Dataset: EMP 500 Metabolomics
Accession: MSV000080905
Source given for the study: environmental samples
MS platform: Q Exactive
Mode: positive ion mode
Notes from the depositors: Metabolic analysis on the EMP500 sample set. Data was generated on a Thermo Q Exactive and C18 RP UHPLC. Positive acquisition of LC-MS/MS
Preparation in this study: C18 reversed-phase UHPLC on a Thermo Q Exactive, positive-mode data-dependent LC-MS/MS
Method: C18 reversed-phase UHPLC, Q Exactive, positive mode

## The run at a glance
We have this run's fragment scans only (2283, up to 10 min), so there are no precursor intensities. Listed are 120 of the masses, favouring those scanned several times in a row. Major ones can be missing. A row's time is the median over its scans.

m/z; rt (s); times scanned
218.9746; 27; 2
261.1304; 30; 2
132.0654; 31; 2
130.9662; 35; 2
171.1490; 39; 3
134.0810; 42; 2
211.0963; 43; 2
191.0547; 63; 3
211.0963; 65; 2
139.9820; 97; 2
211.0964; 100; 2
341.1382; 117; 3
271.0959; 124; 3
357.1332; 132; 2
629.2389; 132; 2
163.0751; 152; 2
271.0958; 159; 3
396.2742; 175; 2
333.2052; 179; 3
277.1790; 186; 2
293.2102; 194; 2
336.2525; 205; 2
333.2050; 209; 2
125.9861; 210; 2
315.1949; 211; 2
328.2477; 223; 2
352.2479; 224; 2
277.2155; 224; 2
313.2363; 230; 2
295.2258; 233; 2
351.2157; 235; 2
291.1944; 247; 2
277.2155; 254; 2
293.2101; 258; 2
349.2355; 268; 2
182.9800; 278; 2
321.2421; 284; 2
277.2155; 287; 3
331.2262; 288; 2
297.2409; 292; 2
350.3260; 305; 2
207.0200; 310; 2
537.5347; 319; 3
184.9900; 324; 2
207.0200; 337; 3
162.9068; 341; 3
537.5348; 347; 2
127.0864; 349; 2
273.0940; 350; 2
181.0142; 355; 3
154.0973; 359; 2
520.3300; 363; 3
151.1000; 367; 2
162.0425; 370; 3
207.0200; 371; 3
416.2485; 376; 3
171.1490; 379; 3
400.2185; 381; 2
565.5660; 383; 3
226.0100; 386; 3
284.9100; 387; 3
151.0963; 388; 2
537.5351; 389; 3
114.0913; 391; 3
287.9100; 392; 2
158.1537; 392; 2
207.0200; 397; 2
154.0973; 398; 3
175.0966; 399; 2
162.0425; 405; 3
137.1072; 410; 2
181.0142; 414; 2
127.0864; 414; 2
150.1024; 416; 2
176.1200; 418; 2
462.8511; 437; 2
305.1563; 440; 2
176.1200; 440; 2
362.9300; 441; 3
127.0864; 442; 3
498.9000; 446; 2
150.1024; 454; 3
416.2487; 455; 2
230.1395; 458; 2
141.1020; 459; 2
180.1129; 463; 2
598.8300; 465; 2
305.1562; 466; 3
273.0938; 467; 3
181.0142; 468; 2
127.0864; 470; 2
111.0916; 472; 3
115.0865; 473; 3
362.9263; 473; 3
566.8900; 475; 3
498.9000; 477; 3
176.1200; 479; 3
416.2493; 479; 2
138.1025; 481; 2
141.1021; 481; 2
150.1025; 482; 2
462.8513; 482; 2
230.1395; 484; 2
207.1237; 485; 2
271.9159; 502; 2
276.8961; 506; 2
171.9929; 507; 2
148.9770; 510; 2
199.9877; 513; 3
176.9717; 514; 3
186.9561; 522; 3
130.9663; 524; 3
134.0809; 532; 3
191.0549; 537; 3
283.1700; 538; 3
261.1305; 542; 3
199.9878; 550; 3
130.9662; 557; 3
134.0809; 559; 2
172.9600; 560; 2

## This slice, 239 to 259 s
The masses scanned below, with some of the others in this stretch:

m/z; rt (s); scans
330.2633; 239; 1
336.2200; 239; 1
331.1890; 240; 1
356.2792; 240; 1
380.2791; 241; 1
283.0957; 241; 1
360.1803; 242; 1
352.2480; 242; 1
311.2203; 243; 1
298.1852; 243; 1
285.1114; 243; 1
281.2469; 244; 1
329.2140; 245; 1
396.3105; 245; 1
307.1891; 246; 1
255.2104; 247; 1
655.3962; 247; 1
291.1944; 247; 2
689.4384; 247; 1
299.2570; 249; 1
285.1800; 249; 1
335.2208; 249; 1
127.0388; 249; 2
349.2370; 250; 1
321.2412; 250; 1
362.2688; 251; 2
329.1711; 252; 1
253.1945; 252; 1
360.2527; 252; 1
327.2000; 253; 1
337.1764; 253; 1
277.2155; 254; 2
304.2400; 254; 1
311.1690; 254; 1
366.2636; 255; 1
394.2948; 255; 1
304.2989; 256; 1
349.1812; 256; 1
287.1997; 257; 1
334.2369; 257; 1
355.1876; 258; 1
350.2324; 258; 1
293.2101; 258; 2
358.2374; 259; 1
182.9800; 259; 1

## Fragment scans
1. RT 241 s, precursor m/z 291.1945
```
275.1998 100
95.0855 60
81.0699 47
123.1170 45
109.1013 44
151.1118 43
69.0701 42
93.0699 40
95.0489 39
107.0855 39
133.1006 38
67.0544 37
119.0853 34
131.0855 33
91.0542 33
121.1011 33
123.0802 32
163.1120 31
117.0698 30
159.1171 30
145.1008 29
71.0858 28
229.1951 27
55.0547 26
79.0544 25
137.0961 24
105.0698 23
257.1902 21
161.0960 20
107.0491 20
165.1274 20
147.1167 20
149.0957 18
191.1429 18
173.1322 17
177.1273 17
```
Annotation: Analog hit: FA 18:2;O3 | [M+H-2H2O]+ | delta -2.0157 | -H2. Ion formula C18H27O3+. The scaffold is a hypothesis.
Assigned peaks:
229.1951 C17H25+
173.1322 C13H17+
163.1120 C11H15O+
161.0960 C11H13O+
159.1171 C12H15+
151.1118 C10H15O+
149.0957 C10H13O+
147.1167 C11H15+
145.1008 C11H13+
137.0961 C9H13O+
133.1006 C10H13+
131.0855 C10H11+
123.1170 C9H15+
123.0802 C8H11O+
121.1011 C9H13+
119.0853 C9H11+
117.0698 C9H9+
109.1013 C8H13+
107.0855 C8H11+
107.0491 C7H7O+
105.0698 C8H9+
95.0855 C7H11+
95.0489 C6H7O+
93.0699 C7H9+
91.0542 C7H7+
81.0699 C6H9+
79.0544 C6H7+
69.0701 C5H9+
67.0544 C5H7+
55.0547 C4H7+

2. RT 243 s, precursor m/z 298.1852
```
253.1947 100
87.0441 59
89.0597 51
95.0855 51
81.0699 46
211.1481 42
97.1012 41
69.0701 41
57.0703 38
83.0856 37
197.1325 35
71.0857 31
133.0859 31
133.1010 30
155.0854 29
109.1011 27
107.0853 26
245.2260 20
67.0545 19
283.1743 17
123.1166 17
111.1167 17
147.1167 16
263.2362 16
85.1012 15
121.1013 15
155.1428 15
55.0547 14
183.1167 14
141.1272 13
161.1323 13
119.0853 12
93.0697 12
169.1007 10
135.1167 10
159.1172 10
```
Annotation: Ion C12H28NO7+, likely [M+NH4]+ of C12H24O7; structure open. This scan alone may not settle the call. Confidence 0.73.
Assigned peaks:
155.1428 C10H19O+
155.0854 C12H11+
147.1167 C11H15+
141.1272 C9H17O+
135.1167 C10H15+
133.1010 C10H13+
133.0859 C6H13O3+
123.1166 C9H15+
121.1013 C9H13+
119.0853 C9H11+
111.1167 C8H15+
109.1011 C8H13+
107.0853 C8H11+
97.1012 C7H13+
95.0855 C7H11+
93.0697 C7H9+
89.0597 C4H9O2+
87.0441 C4H7O2+
85.1012 C6H13+
83.0856 C6H11+
81.0699 C6H9+
71.0857 C5H11+
69.0701 C5H9+
67.0545 C5H7+
57.0703 C4H9+
55.0547 C4H7+

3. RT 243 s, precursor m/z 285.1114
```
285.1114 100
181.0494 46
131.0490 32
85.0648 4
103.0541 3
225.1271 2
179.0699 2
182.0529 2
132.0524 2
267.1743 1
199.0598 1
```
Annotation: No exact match. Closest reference: Pinocembrin, O=C1CC(c2ccccc2)Oc2cc(O)cc(O)c21 ([M+H]+ 257.0808), shifted by +28.0313 (+C2H4). Likely C17H16O4, observed as [M+H]+. The link is tentative.
Assigned peaks:
285.1114 precursor
181.0494 C9H9O4+
179.0699 C10H11O3+
131.0490 C9H7O+
103.0541 C8H7+

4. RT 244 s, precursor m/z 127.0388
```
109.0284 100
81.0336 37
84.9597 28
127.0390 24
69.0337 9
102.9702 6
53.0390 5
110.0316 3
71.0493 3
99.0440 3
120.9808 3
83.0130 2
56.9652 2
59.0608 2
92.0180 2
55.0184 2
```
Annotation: Ion formula C6H7O3+; adduct and structure open. Confidence 1.00.
Assigned peaks:
127.0390 precursor
109.0284 C6H5O2+
81.0336 C5H5O+
69.0337 C4H5O+
53.0390 C4H5+

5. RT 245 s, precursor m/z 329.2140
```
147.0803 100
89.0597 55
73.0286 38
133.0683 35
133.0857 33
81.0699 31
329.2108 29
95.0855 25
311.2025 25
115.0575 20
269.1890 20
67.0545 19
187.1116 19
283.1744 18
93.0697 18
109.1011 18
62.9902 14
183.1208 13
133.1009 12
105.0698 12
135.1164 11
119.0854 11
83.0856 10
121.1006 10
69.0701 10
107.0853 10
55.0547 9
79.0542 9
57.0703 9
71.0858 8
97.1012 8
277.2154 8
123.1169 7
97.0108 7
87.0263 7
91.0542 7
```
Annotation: Ion formula probably C18H33O3S+. This scan alone may not settle the call. Confidence 0.87.
Assigned peaks:
329.2108 precursor
277.2154 C18H29O2+
183.1208 C11H19S+
147.0803 C10H11O+
135.1164 C10H15+
133.1009 C10H13+
133.0683 C6H13OS+
123.1169 C9H15+
121.1006 C9H13+
119.0854 C9H11+
115.0575 C6H11S+
109.1011 C8H13+
107.0853 C8H11+
105.0698 C8H9+
97.1012 C7H13+
97.0108 C5H5S+
95.0855 C7H11+
93.0697 C7H9+
91.0542 C7H7+
87.0263 C4H7S+
83.0856 C6H11+
81.0699 C6H9+
79.0542 C6H7+
73.0286 C3H5O2+
71.0858 C5H11+
69.0701 C5H9+
67.0545 C5H7+
62.9902 CH3OS+
57.0703 C4H9+
55.0547 C4H7+

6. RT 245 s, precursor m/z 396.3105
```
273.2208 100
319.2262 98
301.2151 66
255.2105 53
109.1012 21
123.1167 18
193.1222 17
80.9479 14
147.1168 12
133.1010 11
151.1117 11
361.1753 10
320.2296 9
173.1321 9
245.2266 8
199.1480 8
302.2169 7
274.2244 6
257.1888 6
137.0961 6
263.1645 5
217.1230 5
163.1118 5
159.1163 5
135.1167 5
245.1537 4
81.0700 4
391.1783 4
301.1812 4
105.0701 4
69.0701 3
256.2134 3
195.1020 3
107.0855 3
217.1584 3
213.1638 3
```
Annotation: Ion formula C23H42NO4+; adduct and structure open. Confidence 0.97.
Assigned peaks:
319.2262 C20H31O3+
301.2151 C20H29O2+
245.2266 C18H29+
217.1230 C14H17O2+
199.1480 C15H19+
193.1222 C12H17O2+
173.1321 C13H17+
163.1118 C11H15O+
159.1163 C12H15+
151.1117 C10H15O+
147.1168 C11H15+
137.0961 C9H13O+
135.1167 C10H15+
133.1010 C10H13+
123.1167 C9H15+
109.1012 C8H13+
81.0700 C6H9+

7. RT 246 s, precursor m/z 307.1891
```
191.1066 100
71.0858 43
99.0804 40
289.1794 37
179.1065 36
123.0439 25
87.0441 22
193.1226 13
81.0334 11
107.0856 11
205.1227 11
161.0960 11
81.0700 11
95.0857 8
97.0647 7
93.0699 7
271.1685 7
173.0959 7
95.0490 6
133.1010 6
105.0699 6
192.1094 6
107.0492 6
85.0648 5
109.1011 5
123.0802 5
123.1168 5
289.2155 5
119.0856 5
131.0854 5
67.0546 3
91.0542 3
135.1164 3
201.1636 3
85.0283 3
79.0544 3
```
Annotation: Ion formula C18H27O4+; adduct and structure open. Confidence 1.00.
Assigned peaks:
289.1794 C18H25O3+
271.1685 C18H23O2+
205.1227 C13H17O2+
193.1226 C12H17O2+
191.1066 C12H15O2+
179.1065 C11H15O2+
173.0959 C12H13O+
161.0960 C11H13O+
133.1010 C10H13+
131.0854 C10H11+
123.1168 C9H15+
123.0802 C8H11O+
123.0439 C7H7O2+
119.0856 C9H11+
109.1011 C8H13+
107.0856 C8H11+
107.0492 C7H7O+
105.0699 C8H9+
99.0804 C6H11O+
97.0647 C6H9O+
95.0857 C7H11+
95.0490 C6H7O+
93.0699 C7H9+
87.0441 C4H7O2+
85.0648 C5H9O+
81.0700 C6H9+
81.0334 C5H5O+
71.0858 C5H11+

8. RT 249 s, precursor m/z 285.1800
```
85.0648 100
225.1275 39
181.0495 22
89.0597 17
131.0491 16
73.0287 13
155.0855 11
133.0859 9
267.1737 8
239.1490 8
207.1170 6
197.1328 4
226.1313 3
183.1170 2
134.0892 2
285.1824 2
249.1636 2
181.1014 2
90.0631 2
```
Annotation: Ion formula probably C14H25N2O4+. Confidence 0.69.
Assigned peaks:
285.1824 precursor
155.0855 C12H11+
131.0491 C9H7O+
85.0648 C5H9O+
73.0287 C3H5O2+

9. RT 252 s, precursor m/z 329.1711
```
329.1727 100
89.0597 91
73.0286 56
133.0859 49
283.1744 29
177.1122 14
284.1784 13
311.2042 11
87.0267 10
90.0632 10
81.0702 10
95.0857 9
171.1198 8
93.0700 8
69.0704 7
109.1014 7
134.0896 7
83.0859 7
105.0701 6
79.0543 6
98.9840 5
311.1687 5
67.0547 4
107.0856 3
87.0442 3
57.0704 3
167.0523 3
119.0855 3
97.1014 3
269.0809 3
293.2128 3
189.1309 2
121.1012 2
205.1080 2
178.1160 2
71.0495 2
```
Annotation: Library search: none. Candidate ion formulas, none certain: C13H30O7P+, score 0.11. Low-mass fragments fit 133.0859 C6H13O3+, 109.1014 C8H13+, 105.0701 C8H9+, 95.0857 C7H11+, 93.0700 C7H9+, 89.0597 C4H9O2+, 83.0859 C6H11+, 81.0702 C6H9+, 79.0543 C6H7+, 73.0286 C3H5O2+, 69.0704 C5H9+. Commonly read as 133.0859 (polyethylene glycol unit), 89.0597 (polyethylene glycol unit), though other structures fit.

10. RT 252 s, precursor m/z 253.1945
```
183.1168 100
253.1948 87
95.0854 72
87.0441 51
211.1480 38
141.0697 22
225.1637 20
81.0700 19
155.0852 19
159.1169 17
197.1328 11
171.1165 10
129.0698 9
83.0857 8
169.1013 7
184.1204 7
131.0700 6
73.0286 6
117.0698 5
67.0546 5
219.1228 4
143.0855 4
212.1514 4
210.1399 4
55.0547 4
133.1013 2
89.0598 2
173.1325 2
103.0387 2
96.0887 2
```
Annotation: Ion formula C19H25+; adduct and structure open. Confidence 1.00.
Assigned peaks:
253.1948 precursor
225.1637 C17H21+
211.1480 C16H19+
197.1328 C15H17+
183.1168 C14H15+
171.1165 C13H15+
169.1013 C13H13+
159.1169 C12H15+
155.0852 C12H11+
141.0697 C11H9+
129.0698 C10H9+
117.0698 C9H9+
95.0854 C7H11+
83.0857 C6H11+
81.0700 C6H9+
67.0546 C5H7+

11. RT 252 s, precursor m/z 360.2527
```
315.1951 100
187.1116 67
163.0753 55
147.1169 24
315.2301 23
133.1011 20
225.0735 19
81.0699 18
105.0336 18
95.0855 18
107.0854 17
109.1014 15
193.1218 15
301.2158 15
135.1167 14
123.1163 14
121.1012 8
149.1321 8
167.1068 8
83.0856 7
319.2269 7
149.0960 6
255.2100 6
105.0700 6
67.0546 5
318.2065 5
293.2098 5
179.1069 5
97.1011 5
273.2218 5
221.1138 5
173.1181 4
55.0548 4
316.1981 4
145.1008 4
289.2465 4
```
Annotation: Ion C22H34NO3+, likely [M+NH4]+ of C22H30O3; structure open. Confidence 0.84.
Assigned peaks:
319.2269 C20H31O3+
318.2065 C19H28NO3+
315.1951 C20H27O3+
301.2158 C20H29O2+
273.2218 C19H29O+
255.2100 C19H27+
193.1218 C12H17O2+
187.1116 C13H15O+
179.1069 C11H15O2+
173.1181 C9H17O3+
167.1068 C10H15O2+
163.0753 C10H11O2+
149.1321 C11H17+
149.0960 C10H13O+
147.1169 C11H15+
145.1008 C11H13+
135.1167 C10H15+
133.1011 C10H13+
123.1163 C9H15+
121.1012 C9H13+
109.1014 C8H13+
107.0854 C8H11+
105.0700 C8H9+
105.0336 C7H5O+
97.1011 C7H13+
95.0855 C7H11+
83.0856 C6H11+
81.0699 C6H9+
67.0546 C5H7+
55.0548 C4H7+

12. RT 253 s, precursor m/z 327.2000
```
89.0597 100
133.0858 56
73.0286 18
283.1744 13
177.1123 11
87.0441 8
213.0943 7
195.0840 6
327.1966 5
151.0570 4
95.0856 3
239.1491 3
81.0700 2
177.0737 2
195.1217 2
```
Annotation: Ion formula C14H31O8+; adduct and structure open. Confidence 1.00. Likely class: Organooxygen compounds.
Assigned peaks:
283.1744 C12H27O7+
177.1123 C8H17O4+
133.0858 C6H13O3+
89.0597 C4H9O2+
87.0441 C4H7O2+
73.0286 C3H5O2+

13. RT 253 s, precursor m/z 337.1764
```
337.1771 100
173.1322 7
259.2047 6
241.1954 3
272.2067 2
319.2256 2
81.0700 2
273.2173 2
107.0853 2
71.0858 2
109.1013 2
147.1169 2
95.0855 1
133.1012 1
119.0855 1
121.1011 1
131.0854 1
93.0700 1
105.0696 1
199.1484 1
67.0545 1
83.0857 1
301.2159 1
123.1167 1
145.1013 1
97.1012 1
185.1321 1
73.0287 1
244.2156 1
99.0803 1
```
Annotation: Ion C20H26NaO3+, likely [M+Na]+ of C20H26O3; structure open. Confidence 0.94.
Assigned peaks:
337.1771 precursor
241.1954 C18H25+
199.1484 C15H19+
185.1321 C14H17+
173.1322 C13H17+
147.1169 C11H15+
145.1013 C11H13+
133.1012 C10H13+
131.0854 C10H11+
123.1167 C9H15+
121.1011 C9H13+
119.0855 C9H11+
109.1013 C8H13+
107.0853 C8H11+
105.0696 C8H9+
99.0803 C6H11O+
97.1012 C7H13+
95.0855 C7H11+
93.0700 C7H9+
83.0857 C6H11+
81.0700 C6H9+
73.0287 C3H5O2+
71.0858 C5H11+
67.0545 C5H7+

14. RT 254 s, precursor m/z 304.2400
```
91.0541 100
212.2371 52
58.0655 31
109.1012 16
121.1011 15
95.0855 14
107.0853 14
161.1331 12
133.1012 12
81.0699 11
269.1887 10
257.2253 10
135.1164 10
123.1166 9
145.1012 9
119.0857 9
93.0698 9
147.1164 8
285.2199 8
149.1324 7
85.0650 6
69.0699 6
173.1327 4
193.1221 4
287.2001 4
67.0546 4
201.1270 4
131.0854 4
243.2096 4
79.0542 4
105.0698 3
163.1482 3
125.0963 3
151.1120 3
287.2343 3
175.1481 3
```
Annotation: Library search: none. No formula scored well. Low-mass fragments fit 149.1324 C11H17+, 145.1012 C11H13+, 133.1012 C10H13+, 123.1166 C9H15+, 121.1011 C9H13+, 119.0857 C9H11+, 109.1012 C8H13+, 107.0853 C8H11+, 95.0855 C7H11+, 93.0698 C7H9+, 91.0541 C7H7+, 85.0650 C5H9O+, 81.0699 C6H9+, 69.0699 C5H9+, 58.0655 C3H8N+. Commonly read as 91.0541 (benzyl or tropylium), though other structures fit.

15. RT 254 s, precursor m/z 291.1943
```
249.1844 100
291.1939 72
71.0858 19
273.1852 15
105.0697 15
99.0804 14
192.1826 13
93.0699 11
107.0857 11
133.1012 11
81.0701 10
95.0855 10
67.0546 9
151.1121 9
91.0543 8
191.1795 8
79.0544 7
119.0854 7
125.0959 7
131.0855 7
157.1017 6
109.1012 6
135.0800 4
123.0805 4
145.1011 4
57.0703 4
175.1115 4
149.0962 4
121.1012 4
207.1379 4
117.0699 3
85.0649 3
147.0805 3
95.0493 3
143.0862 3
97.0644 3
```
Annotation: Ion formula C18H27O3+; adduct and structure open. Confidence 0.99.
Assigned peaks:
291.1939 precursor
273.1852 C18H25O2+
249.1844 C16H25O2+
191.1795 C14H23+
157.1017 C12H13+
151.1121 C10H15O+
145.1011 C11H13+
135.0800 C9H11O+
133.1012 C10H13+
131.0855 C10H11+
125.0959 C8H13O+
123.0805 C8H11O+
119.0854 C9H11+
109.1012 C8H13+
107.0857 C8H11+
105.0697 C8H9+
99.0804 C6H11O+
95.0855 C7H11+
93.0699 C7H9+
91.0543 C7H7+
81.0701 C6H9+
79.0544 C6H7+
71.0858 C5H11+
67.0546 C5H7+

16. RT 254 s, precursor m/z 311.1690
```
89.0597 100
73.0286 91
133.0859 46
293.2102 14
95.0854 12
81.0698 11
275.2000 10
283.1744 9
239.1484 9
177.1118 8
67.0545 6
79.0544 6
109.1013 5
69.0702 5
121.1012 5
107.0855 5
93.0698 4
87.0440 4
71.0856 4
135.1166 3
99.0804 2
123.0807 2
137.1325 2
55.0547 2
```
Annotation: Ion C13H27O8+, likely [M+H]+ of C13H26O8; structure open. Confidence 0.94. Likely class: Carboxylic acids and derivatives.
Structure candidates for C13H26O8 [M+H]+, most likely first:
0.56 O=COCCOCCOCCOCCOCCOCCO
0.03 O=C(O)CCOCCOCCOCCOCCOCCO
0.41 other
Assigned peaks:
283.1744 C12H27O7+
239.1484 C10H23O6+
177.1118 C8H17O4+
133.0859 C6H13O3+
121.1012 C9H13+
109.1013 C8H13+
107.0855 C8H11+
95.0854 C7H11+
93.0698 C7H9+
89.0597 C4H9O2+
87.0440 C4H7O2+
81.0698 C6H9+
79.0544 C6H7+
73.0286 C3H5O2+
69.0702 C5H9+
67.0545 C5H7+

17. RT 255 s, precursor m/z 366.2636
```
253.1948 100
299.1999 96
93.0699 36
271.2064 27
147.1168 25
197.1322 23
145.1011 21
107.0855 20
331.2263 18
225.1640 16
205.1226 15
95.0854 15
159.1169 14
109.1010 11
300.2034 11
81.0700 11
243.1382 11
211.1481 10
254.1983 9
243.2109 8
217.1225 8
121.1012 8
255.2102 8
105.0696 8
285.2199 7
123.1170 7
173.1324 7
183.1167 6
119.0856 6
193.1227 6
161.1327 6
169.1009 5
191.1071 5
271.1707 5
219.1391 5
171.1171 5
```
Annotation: Ion C21H36NO4+, likely [M+NH4]+ of C21H32O4; structure open. Confidence 0.82.
Assigned peaks:
331.2263 C21H31O3+
299.1999 C20H27O2+
271.2064 C19H27O+
255.2102 C19H27+
253.1948 C19H25+
243.2109 C18H27+
205.1226 C13H17O2+
197.1322 C15H17+
193.1227 C12H17O2+
191.1071 C12H15O2+
183.1167 C14H15+
173.1324 C13H17+
171.1171 C13H15+
169.1009 C13H13+
161.1327 C12H17+
159.1169 C12H15+
147.1168 C11H15+
145.1011 C11H13+
123.1170 C9H15+
121.1012 C9H13+
119.0856 C9H11+
109.1010 C8H13+
107.0855 C8H11+
105.0696 C8H9+
95.0854 C7H11+
93.0699 C7H9+
81.0700 C6H9+

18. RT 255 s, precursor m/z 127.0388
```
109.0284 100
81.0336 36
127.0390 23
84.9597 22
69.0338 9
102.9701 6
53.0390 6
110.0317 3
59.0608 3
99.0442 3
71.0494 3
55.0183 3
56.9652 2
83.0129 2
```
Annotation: Ion formula C6H7O3+; adduct and structure open. Confidence 1.00.
Assigned peaks:
127.0390 precursor
109.0284 C6H5O2+
81.0336 C5H5O+
69.0338 C4H5O+
53.0390 C4H5+

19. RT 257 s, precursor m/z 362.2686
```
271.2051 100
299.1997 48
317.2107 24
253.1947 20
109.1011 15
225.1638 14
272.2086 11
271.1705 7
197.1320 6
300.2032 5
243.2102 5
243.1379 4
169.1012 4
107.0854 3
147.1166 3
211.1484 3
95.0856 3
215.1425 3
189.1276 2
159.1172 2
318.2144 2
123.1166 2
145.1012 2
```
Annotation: Ion C22H36NO3+, likely [M+NH4]+ of C22H32O3; structure open. Confidence 0.94. Likely class: Prenol lipids.
Assigned peaks:
317.2107 C20H29O3+
299.1997 C20H27O2+
271.2051 C19H27O+
253.1947 C19H25+
243.2102 C18H27+
197.1320 C15H17+
109.1011 C8H13+

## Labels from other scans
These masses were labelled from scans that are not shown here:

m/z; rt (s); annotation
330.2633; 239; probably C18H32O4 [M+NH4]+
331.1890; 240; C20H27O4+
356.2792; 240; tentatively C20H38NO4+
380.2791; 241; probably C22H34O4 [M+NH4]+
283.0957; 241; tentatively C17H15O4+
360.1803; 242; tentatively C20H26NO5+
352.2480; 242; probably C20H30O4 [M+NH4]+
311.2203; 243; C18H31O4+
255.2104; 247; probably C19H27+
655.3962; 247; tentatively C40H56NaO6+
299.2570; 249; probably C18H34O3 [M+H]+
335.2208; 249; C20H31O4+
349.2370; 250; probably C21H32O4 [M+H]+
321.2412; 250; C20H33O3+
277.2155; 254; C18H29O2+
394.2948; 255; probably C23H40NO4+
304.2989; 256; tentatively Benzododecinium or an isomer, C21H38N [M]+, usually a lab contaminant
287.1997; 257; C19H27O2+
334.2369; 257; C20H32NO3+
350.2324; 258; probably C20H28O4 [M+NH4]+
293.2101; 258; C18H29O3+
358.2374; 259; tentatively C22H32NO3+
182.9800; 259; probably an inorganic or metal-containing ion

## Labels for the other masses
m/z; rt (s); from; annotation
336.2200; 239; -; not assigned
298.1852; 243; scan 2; probably C12H24O7 [M+NH4]+
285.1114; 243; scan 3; probably C17H16O4 [M+H]+
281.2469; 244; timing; probably [M+H-H2O]+ of the molecule that gives 299.2570 (C18H34O3)
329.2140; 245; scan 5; tentatively C18H33O3S+
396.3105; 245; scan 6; C23H42NO4+
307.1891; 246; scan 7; C18H27O4+
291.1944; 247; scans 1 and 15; C18H27O3+
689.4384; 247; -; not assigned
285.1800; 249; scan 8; tentatively C14H25N2O4+
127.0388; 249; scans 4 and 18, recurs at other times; C6H7O3+ (perhaps background, or a peak's tail)
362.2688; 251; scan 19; probably C22H32O3 [M+NH4]+
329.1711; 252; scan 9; not assigned
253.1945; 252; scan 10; C19H25+
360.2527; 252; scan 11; probably C22H30O3 [M+NH4]+
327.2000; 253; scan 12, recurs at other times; C14H31O8+ (perhaps background, or a peak's tail)
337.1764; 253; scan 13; probably C20H26O3 [M+Na]+
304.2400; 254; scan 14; not assigned
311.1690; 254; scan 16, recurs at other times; probably C13H26O8 [M+H]+ (perhaps background, or a peak's tail)
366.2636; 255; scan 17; probably C21H32O4 [M+NH4]+
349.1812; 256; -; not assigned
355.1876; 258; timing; probably [M+Na]+ of the molecule that gives 350.2324 (C20H28O4)

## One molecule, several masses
- At 249 s, 2 masses probably come from one molecule, C18H34O3: 299.2570 [M+H]+ and 281.2469 [M+H-H2O]+.
- At 258 s, 2 masses probably come from one molecule, C20H28O4: 350.2324 [M+NH4]+ and 355.1876 [M+Na]+.